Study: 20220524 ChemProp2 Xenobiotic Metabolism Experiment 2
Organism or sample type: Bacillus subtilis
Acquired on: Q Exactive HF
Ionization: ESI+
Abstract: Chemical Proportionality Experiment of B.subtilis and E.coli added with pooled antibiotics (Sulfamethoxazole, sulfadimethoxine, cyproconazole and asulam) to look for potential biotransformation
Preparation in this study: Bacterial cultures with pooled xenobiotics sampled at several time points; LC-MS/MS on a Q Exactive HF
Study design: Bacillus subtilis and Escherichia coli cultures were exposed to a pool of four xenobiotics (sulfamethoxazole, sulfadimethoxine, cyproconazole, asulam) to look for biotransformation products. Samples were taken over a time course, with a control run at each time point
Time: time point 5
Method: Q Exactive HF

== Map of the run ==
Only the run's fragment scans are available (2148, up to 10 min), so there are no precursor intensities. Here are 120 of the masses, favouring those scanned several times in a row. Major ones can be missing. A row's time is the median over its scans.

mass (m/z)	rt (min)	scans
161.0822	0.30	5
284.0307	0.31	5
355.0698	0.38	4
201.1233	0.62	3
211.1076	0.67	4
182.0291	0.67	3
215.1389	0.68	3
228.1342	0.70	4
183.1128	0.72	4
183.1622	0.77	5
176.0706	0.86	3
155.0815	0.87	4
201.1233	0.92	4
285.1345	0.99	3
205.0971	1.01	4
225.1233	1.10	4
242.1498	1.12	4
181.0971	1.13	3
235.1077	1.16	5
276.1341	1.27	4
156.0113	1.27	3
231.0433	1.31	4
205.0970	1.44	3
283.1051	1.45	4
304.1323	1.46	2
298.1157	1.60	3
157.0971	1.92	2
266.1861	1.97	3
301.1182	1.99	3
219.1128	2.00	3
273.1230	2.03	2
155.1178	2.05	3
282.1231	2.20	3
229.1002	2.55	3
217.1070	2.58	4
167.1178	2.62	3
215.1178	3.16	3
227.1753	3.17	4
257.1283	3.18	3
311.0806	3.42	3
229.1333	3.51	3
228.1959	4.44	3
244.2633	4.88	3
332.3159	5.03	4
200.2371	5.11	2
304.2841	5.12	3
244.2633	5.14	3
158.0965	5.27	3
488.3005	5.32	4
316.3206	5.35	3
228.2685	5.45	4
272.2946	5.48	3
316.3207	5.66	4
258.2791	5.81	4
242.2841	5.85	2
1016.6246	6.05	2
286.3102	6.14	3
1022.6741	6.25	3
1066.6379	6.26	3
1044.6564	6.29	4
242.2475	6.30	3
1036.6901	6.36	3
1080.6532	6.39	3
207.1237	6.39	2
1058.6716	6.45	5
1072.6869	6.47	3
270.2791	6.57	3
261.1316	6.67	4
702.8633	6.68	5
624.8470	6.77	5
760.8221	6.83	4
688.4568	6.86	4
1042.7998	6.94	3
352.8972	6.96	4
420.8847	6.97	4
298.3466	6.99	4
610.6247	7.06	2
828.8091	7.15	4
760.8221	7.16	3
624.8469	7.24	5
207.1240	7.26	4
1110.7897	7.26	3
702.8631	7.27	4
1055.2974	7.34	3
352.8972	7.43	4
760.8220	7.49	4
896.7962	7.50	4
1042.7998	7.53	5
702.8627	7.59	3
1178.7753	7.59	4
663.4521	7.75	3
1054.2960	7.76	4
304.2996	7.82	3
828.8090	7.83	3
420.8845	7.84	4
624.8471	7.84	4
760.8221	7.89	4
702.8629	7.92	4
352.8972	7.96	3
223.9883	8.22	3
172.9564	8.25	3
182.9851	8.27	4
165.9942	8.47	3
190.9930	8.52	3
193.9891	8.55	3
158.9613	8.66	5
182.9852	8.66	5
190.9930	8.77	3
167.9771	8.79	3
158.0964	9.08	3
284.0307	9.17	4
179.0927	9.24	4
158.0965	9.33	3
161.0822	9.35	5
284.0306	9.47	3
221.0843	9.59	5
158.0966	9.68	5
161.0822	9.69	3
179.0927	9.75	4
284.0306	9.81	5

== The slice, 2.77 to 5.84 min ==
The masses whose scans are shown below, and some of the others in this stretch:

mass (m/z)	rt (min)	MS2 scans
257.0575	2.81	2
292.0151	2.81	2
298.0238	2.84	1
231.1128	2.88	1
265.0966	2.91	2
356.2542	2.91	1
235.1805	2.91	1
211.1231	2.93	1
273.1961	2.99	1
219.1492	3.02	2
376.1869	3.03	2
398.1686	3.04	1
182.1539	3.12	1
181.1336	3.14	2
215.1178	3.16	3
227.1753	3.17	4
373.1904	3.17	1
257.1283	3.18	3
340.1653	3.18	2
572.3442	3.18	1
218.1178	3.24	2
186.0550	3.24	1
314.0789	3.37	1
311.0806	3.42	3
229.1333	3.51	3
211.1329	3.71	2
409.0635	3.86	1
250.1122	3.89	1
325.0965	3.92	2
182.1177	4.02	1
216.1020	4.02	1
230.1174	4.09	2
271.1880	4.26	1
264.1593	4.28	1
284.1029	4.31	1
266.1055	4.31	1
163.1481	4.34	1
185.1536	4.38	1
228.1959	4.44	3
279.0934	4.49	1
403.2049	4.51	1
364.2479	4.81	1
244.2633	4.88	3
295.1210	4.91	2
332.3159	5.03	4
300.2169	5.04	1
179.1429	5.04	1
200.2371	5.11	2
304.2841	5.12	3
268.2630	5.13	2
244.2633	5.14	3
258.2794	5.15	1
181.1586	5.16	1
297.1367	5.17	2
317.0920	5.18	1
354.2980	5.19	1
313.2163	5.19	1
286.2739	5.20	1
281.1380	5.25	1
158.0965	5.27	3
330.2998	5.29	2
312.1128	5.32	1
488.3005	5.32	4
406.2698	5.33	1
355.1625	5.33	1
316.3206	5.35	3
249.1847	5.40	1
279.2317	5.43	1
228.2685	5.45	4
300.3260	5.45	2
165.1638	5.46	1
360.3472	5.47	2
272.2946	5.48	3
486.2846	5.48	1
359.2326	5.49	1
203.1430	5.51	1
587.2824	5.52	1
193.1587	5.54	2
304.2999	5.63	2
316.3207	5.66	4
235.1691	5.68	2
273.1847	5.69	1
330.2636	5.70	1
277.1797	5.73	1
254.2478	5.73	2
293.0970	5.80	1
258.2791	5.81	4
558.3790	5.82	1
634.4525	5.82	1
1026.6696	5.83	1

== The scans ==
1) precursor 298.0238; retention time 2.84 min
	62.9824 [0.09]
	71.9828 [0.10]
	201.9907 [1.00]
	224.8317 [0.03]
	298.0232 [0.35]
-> Ranked ion formulas (unconfirmed): C8H14NO7P2+ 0.15.

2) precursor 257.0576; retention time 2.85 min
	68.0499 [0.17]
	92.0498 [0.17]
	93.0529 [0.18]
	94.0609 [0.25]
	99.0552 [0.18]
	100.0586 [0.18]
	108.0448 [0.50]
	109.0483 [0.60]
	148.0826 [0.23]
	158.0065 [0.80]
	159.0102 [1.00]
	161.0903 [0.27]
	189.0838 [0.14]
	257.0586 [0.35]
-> By mass alone: 108.0448 C6H6NO+, 99.0552 C4H7N2O+, 92.0498 C6H6N+, 68.0499 C4H6N+.

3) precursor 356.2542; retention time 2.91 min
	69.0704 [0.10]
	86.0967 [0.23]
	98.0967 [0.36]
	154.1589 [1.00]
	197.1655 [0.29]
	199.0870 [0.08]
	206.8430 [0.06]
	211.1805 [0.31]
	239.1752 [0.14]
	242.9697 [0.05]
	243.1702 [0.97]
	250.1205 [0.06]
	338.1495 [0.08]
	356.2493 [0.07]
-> Likely formula C18H33N3O4 ([M+H]+, ion C18H34N3O4+). (p = 0.79). Likely class: Carboxylic acids and derivatives.
Assigned peaks: 69.0704 C5H9+ | 86.0967 C5H12N+ | 98.0967 C6H12N+ | 154.1589 C10H20N+ | 197.1655 C11H21N2O+ | 211.1805 C12H23N2O+ | 239.1752 C13H23N2O2+ | 243.1702 C12H23N2O3+

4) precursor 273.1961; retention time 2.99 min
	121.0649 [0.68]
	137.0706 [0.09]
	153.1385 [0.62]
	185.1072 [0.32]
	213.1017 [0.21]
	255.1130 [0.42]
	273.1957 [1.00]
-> Best ion formula, uncertain: C17H25N2O+. (p = 0.50).
Assigned peaks: 121.0649 C8H9O+ | 137.0706 C7H9N2O+ | 153.1385 C9H17N2+ | 185.1072 C12H13N2+ (C5H12O lost) | 273.1957 precursor

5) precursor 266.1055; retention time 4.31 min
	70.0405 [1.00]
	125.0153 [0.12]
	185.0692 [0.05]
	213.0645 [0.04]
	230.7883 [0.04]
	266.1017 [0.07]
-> By mass alone: 70.0405 C2H4N3+. Ranked ion formulas (unconfirmed): C13H17ClN3O+ 0.52. The first would be C13H16ClN3O as [M+H]+.

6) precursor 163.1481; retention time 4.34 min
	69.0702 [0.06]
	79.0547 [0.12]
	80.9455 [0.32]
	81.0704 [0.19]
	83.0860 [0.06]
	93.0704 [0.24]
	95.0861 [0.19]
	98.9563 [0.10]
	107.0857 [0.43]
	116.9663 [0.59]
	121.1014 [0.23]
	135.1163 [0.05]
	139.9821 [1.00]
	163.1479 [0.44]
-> Composition C12H19+; not identified further. Some main peaks are unassigned, so the spectrum may be mixed.

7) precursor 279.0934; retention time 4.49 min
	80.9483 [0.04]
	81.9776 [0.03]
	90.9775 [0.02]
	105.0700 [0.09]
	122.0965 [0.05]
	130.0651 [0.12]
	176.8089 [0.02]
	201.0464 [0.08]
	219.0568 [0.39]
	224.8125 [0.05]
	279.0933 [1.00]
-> Best ion formula, uncertain: C18H16OP+.

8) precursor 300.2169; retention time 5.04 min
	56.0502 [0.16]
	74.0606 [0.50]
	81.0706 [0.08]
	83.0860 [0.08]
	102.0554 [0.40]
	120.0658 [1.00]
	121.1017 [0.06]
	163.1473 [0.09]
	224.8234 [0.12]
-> Composition C16H30NO4+; not identified further. (p = 1.00). Likely class: Carboxylic acids and derivatives.
Assigned peaks: 56.0502 C3H6N+ | 74.0606 C3H8NO+ | 81.0706 C6H9+ | 83.0860 C6H11+ | 102.0554 C4H8NO2+ | 120.0658 C4H10NO3+ | 121.1017 C9H13+ | 163.1473 C12H19+

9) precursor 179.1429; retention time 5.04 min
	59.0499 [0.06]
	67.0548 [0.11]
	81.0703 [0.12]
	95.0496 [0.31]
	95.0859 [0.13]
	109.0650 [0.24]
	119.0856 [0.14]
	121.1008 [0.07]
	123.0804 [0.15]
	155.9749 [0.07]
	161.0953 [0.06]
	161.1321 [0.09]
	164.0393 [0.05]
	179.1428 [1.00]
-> Composition C12H19O+; not identified further. (p = 1.00).
Assigned peaks: 59.0499 C3H7O+ | 67.0548 C5H7+ | 81.0703 C6H9+ (C6H10O lost) | 95.0496 C6H7O+ (C6H12 lost) | 95.0859 C7H11+ (C5H8O lost) | 109.0650 C7H9O+ (C5H10 lost) | 119.0856 C9H11+ (C3H8O lost) | 121.1008 C9H13+ (C3H6O lost) | 123.0804 C8H11O+ (C4H8 lost) | 161.1321 C12H17+ (H2O lost) | 179.1428 precursor

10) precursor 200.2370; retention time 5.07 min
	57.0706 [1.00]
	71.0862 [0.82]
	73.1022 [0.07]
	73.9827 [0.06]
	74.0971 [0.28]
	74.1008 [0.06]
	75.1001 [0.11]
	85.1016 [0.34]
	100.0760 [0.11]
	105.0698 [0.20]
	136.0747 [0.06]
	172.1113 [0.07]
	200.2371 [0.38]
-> Composition C13H30N+; not identified further. (p = 1.00).
Assigned peaks: 57.0706 C4H9+ | 71.0862 C5H11+ | 73.1022 C5H13+ | 74.0971 C4H12N+ | 85.1016 C6H13+ | 200.2371 precursor

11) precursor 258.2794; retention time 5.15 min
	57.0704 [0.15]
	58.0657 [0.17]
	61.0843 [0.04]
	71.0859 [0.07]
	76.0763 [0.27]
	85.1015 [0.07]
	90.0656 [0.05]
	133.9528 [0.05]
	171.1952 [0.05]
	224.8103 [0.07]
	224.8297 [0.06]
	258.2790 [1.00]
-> Likely formula C16H35NO ([M+H]+, ion C16H36NO+). (p = 0.96).
Assigned peaks: 57.0704 C4H9+ | 58.0657 C3H8N+ | 71.0859 C5H11+ | 76.0763 C3H10NO+ | 85.1015 C6H13+ | 258.2790 precursor

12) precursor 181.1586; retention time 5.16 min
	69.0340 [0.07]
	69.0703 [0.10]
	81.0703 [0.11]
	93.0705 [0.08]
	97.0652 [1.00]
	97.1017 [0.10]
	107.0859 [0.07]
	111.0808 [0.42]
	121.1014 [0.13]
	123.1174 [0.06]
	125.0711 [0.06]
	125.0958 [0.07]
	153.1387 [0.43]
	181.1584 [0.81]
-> Composition C12H21O+; not identified further. (p = 1.00). Likely class: Organooxygen compounds.
Assigned peaks: 69.0340 C4H5O+ | 69.0703 C5H9+ | 81.0703 C6H9+ | 93.0705 C7H9+ (C5H12O lost) | 97.0652 C6H9O+ (C6H12 lost) | 97.1017 C7H13+ (C5H8O lost) | 107.0859 C8H11+ (C4H10O lost) | 111.0808 C7H11O+ (C5H10 lost) | 121.1014 C9H13+ (C3H8O lost) | 123.1174 C9H15+ (C3H6O lost) | 125.0958 C8H13O+ (C4H8 lost) | 181.1584 precursor

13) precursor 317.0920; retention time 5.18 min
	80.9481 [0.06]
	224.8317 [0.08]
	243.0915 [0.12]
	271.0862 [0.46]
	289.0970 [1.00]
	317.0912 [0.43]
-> Likely formula C19H12N2O3 ([M+H]+, ion C19H13N2O3+). (p = 0.99).
Assigned peaks: 243.0915 C17H11N2+ (C2H2O3 lost) | 271.0862 C18H11N2O+ (CH2O2 lost) | 289.0970 C18H13N2O2+ (CO lost) | 317.0912 precursor
Chance of each structure for C19H12N2O3 [M+H]+: 0.44 1-benzoyl-9H-pyrido[3,4-b]indole-3-carboxylic acid, O=C(O)c1cc2c([nH]c3ccccc32)c(C(=O)c2ccccc2)n1 | 0.07 O=Cc1c2[nH]c3ccc(O)cc3c2cc2[nH]c3ccc(O)cc3c12 | 0.07 O=Cc1c2[nH]c3ccc(O)cc3c2cc2[nH]c3c(O)cccc3c12 | 0.05 O=Cc1c2[nH]c3c(O)cccc3c2cc2[nH]c3ccc(O)cc3c12 | 0.37 something else

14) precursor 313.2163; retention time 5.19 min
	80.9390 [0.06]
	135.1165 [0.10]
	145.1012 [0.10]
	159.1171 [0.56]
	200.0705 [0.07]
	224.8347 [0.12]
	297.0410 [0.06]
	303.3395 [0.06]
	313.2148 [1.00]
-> Composition C21H29O2+; not identified further. (p = 1.00).
Assigned peaks: 135.1165 C10H15+ | 145.1012 C11H13+ | 159.1171 C12H15+ | 313.2148 precursor

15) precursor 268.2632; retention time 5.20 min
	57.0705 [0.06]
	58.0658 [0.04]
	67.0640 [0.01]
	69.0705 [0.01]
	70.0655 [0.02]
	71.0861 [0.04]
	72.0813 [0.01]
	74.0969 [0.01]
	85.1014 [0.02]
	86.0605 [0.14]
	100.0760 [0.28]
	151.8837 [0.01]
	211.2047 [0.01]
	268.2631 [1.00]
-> Composition C17H34NO+; not identified further. (p = 1.00).
Assigned peaks: 57.0705 C4H9+ | 58.0658 C3H8N+ | 70.0655 C4H8N+ | 71.0861 C5H11+ | 85.1014 C6H13+ | 86.0605 C4H8NO+ | 100.0760 C5H10NO+ | 268.2631 precursor

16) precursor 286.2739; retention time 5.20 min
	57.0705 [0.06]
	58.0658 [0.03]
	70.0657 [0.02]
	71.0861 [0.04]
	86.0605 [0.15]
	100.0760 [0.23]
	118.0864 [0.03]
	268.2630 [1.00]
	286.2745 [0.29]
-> Likely formula C17H35NO2 ([M+H]+, ion C17H36NO2+). (p = 0.90).
Assigned peaks: 57.0705 C4H9+ | 86.0605 C4H8NO+ | 100.0760 C5H10NO+ | 268.2630 C17H34NO+ (H2O lost) | 286.2745 precursor

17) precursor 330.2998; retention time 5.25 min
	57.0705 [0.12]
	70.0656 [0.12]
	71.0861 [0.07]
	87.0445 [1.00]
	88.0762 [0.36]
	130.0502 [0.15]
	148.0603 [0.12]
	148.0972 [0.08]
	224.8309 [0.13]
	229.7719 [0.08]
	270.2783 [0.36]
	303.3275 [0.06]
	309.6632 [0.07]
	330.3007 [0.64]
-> Composition C19H40NO3+; not identified further. (p = 0.98).
Assigned peaks: 57.0705 C4H9+ | 70.0656 C4H8N+ | 71.0861 C5H11+ | 87.0445 C4H7O2+ | 88.0762 C4H10NO+ | 148.0972 C6H14NO3+ | 330.3007 precursor
Chance of each structure for C19H39NO3 [M+H]+: 0.14 CCCCCCCCCCCCCN(CCO)CCOC(C)=O (in silico) | 0.86 something else

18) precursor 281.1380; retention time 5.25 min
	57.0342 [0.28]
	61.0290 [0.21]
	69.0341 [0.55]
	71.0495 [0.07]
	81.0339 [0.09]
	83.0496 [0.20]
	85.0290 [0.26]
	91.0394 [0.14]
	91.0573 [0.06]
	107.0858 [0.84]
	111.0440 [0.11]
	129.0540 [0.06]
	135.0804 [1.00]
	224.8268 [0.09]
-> Composition C15H21O5+; not identified further. (p = 1.00).
Assigned peaks: 57.0342 C3H5O+ | 61.0290 C2H5O2+ | 69.0341 C4H5O+ | 71.0495 C4H7O+ | 81.0339 C5H5O+ | 83.0496 C5H7O+ | 85.0290 C4H5O2+ | 91.0394 C3H7O3+ | 107.0858 C8H11+ | 111.0440 C6H7O2+ | 129.0540 C6H9O3+ | 135.0804 C9H11O+
Chance of each structure for C15H22O6 [M+H-H2O]+: 0.27 Cc1ccc(C2OC(CO)C(O)C(C(O)CO)O2)cc1C | 0.09 Cc1ccc(C2OCC(O)C(C(O)C(O)CO)O2)cc1C | 0.07 Cc1ccc(C2OCC(O)C(C(O)C(O)CO)O2)c(C)c1 | 0.57 something else

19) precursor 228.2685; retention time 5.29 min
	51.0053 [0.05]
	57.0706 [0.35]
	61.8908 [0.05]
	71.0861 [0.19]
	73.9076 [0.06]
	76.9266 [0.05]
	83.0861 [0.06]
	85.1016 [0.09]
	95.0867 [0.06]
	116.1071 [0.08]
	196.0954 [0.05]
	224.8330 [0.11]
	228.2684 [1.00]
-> Composition C15H34N+; not identified further. (p = 0.98). Likely class: Organonitrogen compounds. A better scan would help confirm this.
Assigned peaks: 57.0706 C4H9+ | 71.0861 C5H11+ | 83.0861 C6H11+ | 85.1016 C6H13+ | 228.2684 precursor

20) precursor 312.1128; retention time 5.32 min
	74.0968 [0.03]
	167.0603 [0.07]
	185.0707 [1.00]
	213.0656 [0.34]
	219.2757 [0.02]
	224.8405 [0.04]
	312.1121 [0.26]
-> Likely formula C20H13N3O ([M+H]+, ion C20H14N3O+). (p = 0.99).
Assigned peaks: 167.0603 C11H7N2+ | 185.0707 C11H9N2O+ | 312.1121 precursor
Chance of each structure for C20H13N3O [M+H]+: 0.16 (1H-Indol-3-yl)(9H-pyrido[3,4-b]indol-1-yl)methanone, O=C(c1c[nH]c2ccccc12)c1nccc2c1[nH]c1ccccc12 | 0.10 Marinoquinoline F, O=C(c1c[nH]c2ccccc12)c1nc2ccccc2c2cc[nH]c12 | 0.74 something else

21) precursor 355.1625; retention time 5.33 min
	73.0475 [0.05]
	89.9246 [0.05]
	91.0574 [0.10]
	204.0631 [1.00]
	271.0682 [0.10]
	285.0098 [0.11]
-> Isoxaben, CCC(C)(CC)c1cc(NC(=O)c2c(OC)cccc2OC)on1; C18H24N2O4, [M+Na]+. No standard was run. (p = 0.91). Likely class: Benzene and substituted derivatives.
Assigned peaks: 204.0631 C9H11NNaO3+
Chance of each structure for C18H24N2O4 [M+Na]+: 0.91 Isoxaben, CCC(C)(CC)c1cc(NC(=O)c2c(OC)cccc2OC)on1 | 0.09 something else

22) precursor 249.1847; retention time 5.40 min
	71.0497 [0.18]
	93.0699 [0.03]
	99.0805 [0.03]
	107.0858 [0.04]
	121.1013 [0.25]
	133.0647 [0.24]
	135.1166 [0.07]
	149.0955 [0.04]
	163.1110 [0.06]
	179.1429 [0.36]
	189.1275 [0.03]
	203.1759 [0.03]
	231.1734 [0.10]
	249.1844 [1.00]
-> Composition C16H25O2+; not identified further. (p = 1.00).
Assigned peaks: 71.0497 C4H7O+ | 93.0699 C7H9+ | 99.0805 C6H11O+ | 107.0858 C8H11+ | 121.1013 C9H13+ | 133.0647 C9H9O+ | 135.1166 C10H15+ | 149.0955 C10H13O+ | 163.1110 C11H15O+ (C5H10O lost) | 179.1429 C12H19O+ (C4H6O lost) | 189.1275 C13H17O+ (C3H8O lost) | 249.1844 precursor

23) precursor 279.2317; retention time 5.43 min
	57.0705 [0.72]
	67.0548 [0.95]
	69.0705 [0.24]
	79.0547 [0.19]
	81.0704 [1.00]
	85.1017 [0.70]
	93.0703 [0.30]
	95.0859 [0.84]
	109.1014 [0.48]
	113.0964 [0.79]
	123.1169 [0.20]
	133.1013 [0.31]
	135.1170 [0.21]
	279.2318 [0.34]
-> Composition C18H31O2+; not identified further. (p = 1.00). Likely class: Fatty Acyls.
Assigned peaks: 57.0705 C4H9+ | 67.0548 C5H7+ | 69.0705 C5H9+ | 79.0547 C6H7+ | 81.0704 C6H9+ | 85.1017 C6H13+ | 93.0703 C7H9+ | 95.0859 C7H11+ | 109.1014 C8H13+ | 113.0964 C7H13O+ | 123.1169 C9H15+ | 133.1013 C10H13+ | 135.1170 C10H15+ | 279.2318 precursor

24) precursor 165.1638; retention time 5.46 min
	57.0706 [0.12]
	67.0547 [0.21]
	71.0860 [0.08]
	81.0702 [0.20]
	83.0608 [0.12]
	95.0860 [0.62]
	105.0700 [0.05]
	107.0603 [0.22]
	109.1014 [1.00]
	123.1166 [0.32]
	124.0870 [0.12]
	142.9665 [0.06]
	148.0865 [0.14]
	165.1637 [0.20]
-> Composition C12H21+; not identified further. (p = 1.00).
Assigned peaks: 57.0706 C4H9+ | 67.0547 C5H7+ (C7H14 lost) | 71.0860 C5H11+ (C7H10 lost) | 81.0702 C6H9+ (C6H12 lost) | 95.0860 C7H11+ (C5H10 lost) | 109.1014 C8H13+ (C4H8 lost) | 123.1166 C9H15+ (C3H6 lost) | 165.1637 precursor
Chance of each structure for C12H22O [M+H-H2O]+: 0.24 Geosmin, CC1CCCC2(C)CCCCC12O | 0.10 2,4,8-trimethylnona-2,7-dien-4-ol, CC(C)=CCCC(C)(O)C=C(C)C | 0.05 3,7-dimethyldeca-1,6-dien-3-ol, C=CC(C)(O)CCC=C(C)CCC | 0.61 something else

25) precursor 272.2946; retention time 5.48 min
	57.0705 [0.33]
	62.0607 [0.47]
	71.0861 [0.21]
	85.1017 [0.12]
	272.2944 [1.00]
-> Likely formula C17H37NO ([M+H]+, ion C17H38NO+). (p = 0.99).
Assigned peaks: 57.0705 C4H9+ | 62.0607 C2H8NO+ | 71.0861 C5H11+ | 85.1017 C6H13+ | 272.2944 precursor
Chance of each structure for C17H37NO [M+H]+: 0.12 CCCCCCCCCCCCCC(C)NCCO (in silico) | 0.10 2-pentadecoxyethanamine, CCCCCCCCCCCCCCCOCCN | 0.78 something else

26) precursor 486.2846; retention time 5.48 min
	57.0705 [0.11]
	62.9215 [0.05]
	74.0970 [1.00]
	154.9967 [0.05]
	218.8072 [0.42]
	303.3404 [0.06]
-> Best ion formula, uncertain: C28H40NO6+. (p = 0.69).
Assigned peaks: 57.0705 C4H9+ | 74.0970 C4H12N+

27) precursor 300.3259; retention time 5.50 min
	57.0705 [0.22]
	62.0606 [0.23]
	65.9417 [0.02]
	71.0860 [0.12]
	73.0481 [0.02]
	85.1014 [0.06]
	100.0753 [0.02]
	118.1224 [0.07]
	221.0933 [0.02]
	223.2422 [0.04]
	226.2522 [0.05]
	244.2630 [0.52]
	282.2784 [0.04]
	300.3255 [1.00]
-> Likely formula C19H41NO ([M+H]+, ion C19H42NO+). (p = 0.95). Likely class: Organonitrogen compounds.
Assigned peaks: 57.0705 C4H9+ | 62.0606 C2H8NO+ | 71.0860 C5H11+ | 85.1014 C6H13+ | 118.1224 C6H16NO+ | 223.2422 C16H31+ | 226.2522 C15H32N+ (C4H10O lost) | 244.2630 C15H34NO+ (C4H8 lost) | 300.3255 precursor

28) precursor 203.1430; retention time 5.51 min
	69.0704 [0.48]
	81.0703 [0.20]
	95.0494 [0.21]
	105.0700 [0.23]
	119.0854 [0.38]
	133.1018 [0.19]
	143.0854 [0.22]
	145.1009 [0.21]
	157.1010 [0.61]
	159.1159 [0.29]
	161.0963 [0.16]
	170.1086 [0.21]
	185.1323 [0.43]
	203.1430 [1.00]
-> Composition C14H19O+; not identified further. (p = 1.00).
Assigned peaks: 69.0704 C5H9+ | 81.0703 C6H9+ | 95.0494 C6H7O+ | 105.0700 C8H9+ (C6H10O lost) | 119.0854 C9H11+ (C5H8O lost) | 133.1018 C10H13+ (C4H6O lost) | 143.0854 C11H11+ (C3H8O lost) | 145.1009 C11H13+ (C3H6O lost) | 157.1010 C12H13+ (C2H6O lost) | 161.0963 C11H13O+ (C3H6 lost) | 170.1086 C13H14+• | 185.1323 C14H17+ (H2O lost) | 203.1430 precursor

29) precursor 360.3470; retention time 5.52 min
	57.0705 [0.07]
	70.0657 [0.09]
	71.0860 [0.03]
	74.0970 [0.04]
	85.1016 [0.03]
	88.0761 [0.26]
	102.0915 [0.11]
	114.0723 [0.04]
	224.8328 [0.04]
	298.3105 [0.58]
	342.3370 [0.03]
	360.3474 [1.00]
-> Likely formula C21H45NO3 ([M+H]+, ion C21H46NO3+). (p = 0.98).
Assigned peaks: 57.0705 C4H9+ | 70.0657 C4H8N+ | 71.0860 C5H11+ | 74.0970 C4H12N+ | 85.1016 C6H13+ | 88.0761 C4H10NO+ | 102.0915 C5H12NO+ | 298.3105 C19H40NO+ (C2H6O2 lost) | 342.3370 C21H44NO2+ (H2O lost) | 360.3474 precursor
Chance of each structure for C21H45NO3 [M+H]+: 0.22 CCCCCCCCCCCCCCCN(CCO)CCOCCO (in silico) | 0.78 something else

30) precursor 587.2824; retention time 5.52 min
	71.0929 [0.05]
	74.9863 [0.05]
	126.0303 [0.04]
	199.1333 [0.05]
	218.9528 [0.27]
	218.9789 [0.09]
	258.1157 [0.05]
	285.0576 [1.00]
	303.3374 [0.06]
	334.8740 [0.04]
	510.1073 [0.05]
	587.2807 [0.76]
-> Composition C30H44NaO10+; not identified further. (p = 0.92).
Assigned peaks: 199.1333 C11H19O3+ | 285.0576 C10H14NaO8+ | 587.2807 precursor

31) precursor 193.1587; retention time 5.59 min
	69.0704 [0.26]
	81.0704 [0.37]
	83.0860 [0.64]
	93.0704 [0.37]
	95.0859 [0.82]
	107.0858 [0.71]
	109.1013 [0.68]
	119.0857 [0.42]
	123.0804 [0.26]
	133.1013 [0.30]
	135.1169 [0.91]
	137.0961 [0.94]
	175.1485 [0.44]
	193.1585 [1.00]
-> Likely formula C13H20O ([M+H]+, ion C13H21O+). (p = 0.80).
Assigned peaks: 69.0704 C5H9+ | 81.0704 C6H9+ | 83.0860 C6H11+ | 93.0704 C7H9+ | 95.0859 C7H11+ (C6H10O lost) | 107.0858 C8H11+ (C5H10O lost) | 109.1013 C8H13+ (C5H8O lost) | 119.0857 C9H11+ (C4H10O lost) | 123.0804 C8H11O+ (C5H10 lost) | 133.1013 C10H13+ (C3H8O lost) | 135.1169 C10H15+ (C3H6O lost) | 137.0961 C9H13O+ (C4H8 lost) | 175.1485 C13H19+ (H2O lost) | 193.1585 precursor
Chance of each structure for C13H20O [M+H]+: 0.29 beta-ionone, CC(=O)C=CC1=C(C)CCCC1(C)C | 0.04 2-methyl-3-(2,6,6-trimethylcyclohex-2-en-1-yl)prop-2-enal, CC(C=O)=CC1C(C)=CCCC1(C)C | 0.04 3a,6-dimethyl-6a-propan-2-yl-3,4-dihydro-1H-pentalen-2-one, CC1=CCC2(C)CC(=O)CC12C(C)C | 0.03 CC(C)=C1CCC2(C)CC(=O)CC12C | 0.60 something else

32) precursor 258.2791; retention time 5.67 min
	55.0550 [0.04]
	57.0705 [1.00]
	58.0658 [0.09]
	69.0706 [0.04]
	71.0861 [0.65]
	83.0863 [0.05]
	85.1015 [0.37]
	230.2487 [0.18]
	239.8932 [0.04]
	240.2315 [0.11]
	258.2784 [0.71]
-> Likely formula C16H35NO ([M+H]+, ion C16H36NO+). (p = 0.97).
Assigned peaks: 55.0550 C4H7+ | 57.0705 C4H9+ | 58.0658 C3H8N+ | 69.0706 C5H9+ | 71.0861 C5H11+ | 83.0863 C6H11+ | 85.1015 C6H13+ | 230.2487 C14H32NO+ (C2H4 lost) | 258.2784 precursor

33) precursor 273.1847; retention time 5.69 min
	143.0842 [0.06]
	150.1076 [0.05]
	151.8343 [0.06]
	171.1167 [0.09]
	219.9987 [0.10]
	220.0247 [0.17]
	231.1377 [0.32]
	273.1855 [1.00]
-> Best ion formula, uncertain: C18H25O2+.

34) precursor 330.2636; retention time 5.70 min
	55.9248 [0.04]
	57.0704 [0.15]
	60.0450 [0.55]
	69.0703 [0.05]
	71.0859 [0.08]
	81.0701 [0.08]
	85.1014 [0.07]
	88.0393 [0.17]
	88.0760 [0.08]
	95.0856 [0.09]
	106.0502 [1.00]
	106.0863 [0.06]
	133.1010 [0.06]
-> Likely formula C18H35NO4 ([M+H]+, ion C18H36NO4+). (p = 0.98). Likely class: Carboxylic acids and derivatives.
Assigned peaks: 57.0704 C4H9+ | 60.0450 C2H6NO+ | 69.0703 C5H9+ | 71.0859 C5H11+ | 81.0701 C6H9+ | 85.1014 C6H13+ | 88.0393 C3H6NO2+ | 88.0760 C4H10NO+ | 95.0856 C7H11+ | 106.0502 C3H8NO3+ | 106.0863 C4H12NO2+ | 133.1010 C10H13+

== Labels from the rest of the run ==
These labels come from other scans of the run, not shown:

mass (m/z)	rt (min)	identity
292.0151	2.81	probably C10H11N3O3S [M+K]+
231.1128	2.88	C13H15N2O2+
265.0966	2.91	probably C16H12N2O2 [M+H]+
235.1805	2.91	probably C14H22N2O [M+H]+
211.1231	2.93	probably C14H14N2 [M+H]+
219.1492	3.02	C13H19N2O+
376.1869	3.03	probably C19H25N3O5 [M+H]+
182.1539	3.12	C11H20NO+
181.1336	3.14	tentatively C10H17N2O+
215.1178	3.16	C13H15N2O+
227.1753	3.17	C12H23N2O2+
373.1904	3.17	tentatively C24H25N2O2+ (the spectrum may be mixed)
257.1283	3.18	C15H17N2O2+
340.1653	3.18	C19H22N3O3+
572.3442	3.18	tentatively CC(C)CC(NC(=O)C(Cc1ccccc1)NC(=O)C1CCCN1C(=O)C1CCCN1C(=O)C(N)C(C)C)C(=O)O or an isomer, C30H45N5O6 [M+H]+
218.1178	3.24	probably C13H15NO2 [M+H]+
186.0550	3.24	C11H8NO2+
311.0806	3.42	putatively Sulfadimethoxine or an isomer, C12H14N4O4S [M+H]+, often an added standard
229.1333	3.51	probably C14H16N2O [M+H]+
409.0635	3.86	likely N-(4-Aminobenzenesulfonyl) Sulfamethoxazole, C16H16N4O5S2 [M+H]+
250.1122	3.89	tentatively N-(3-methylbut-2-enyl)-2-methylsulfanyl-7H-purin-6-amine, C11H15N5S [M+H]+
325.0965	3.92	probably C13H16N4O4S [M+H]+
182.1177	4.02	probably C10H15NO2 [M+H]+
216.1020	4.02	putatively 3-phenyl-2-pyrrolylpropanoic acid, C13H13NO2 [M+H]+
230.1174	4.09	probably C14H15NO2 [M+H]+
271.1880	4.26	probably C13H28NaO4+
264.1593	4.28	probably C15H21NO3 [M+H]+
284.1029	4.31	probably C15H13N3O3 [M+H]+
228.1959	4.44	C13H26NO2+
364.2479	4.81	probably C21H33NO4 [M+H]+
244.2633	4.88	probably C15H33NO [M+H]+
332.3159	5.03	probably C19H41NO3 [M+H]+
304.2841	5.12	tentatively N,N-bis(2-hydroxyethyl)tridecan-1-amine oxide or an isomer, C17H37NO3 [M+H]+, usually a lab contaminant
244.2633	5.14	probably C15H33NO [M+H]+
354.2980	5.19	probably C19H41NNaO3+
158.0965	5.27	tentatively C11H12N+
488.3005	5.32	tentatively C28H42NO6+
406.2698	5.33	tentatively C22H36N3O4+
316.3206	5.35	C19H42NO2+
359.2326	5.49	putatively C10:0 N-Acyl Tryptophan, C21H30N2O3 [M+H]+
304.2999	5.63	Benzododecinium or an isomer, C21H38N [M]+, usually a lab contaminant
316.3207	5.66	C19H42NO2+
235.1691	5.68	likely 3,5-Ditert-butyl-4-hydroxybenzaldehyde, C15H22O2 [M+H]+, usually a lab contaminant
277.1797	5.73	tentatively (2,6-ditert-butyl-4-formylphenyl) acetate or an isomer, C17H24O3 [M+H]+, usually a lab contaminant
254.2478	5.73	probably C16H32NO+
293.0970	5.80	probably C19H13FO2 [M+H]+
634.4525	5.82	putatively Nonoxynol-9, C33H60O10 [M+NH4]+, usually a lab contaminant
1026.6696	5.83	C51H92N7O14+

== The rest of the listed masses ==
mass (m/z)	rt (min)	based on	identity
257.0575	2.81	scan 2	unassigned
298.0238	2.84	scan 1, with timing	probably [M+2Na-H]+ of the molecule that gives 292.0151 (C10H11N3O3S)
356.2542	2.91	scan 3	probably C18H33N3O4 [M+H]+
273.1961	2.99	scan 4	tentatively C17H25N2O+
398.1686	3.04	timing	probably [M+Na]+ of the molecule that gives 376.1869 (C19H25N3O5)
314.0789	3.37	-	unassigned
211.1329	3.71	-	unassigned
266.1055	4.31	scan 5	unassigned
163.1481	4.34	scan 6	probably C12H19+ (the spectrum may be mixed)
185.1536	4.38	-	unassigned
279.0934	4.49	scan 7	tentatively C18H16OP+
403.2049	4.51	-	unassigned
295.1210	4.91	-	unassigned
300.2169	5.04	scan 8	C16H30NO4+
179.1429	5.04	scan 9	C12H19O+
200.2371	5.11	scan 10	C13H30N+
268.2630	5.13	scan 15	C17H34NO+
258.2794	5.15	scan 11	probably C16H35NO [M+H]+
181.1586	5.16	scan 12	C12H21O+
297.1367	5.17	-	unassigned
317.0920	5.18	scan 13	probably C19H12N2O3 [M+H]+
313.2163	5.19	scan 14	C21H29O2+
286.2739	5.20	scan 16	probably C17H35NO2 [M+H]+
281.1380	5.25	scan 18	C15H21O5+
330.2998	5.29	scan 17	C19H40NO3+
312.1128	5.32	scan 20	probably C20H13N3O [M+H]+
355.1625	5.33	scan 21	Isoxaben, C18H24N2O4 [M+Na]+
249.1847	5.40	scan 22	C16H25O2+
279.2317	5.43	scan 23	C18H31O2+
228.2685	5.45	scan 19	probably C15H34N+
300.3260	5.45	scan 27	probably C19H41NO [M+H]+
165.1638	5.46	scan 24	C12H21+
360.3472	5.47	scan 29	probably C21H45NO3 [M+H]+
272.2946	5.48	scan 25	probably C17H37NO [M+H]+
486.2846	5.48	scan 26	tentatively C28H40NO6+
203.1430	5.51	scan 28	C14H19O+
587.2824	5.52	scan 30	C30H44NaO10+
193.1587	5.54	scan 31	probably C13H20O [M+H]+
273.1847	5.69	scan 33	tentatively C18H25O2+
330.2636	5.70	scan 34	probably C18H35NO4 [M+H]+
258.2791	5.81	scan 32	probably C16H35NO [M+H]+
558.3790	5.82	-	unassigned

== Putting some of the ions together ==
- At 2.81 min, 2 masses probably come from one molecule, C10H11N3O3S: 292.0151 [M+K]+ and 298.0238 [M+2Na-H]+.
- At 3.03 min, 2 masses probably come from one molecule, C19H25N3O5: 376.1869 [M+H]+ and 398.1686 [M+Na]+.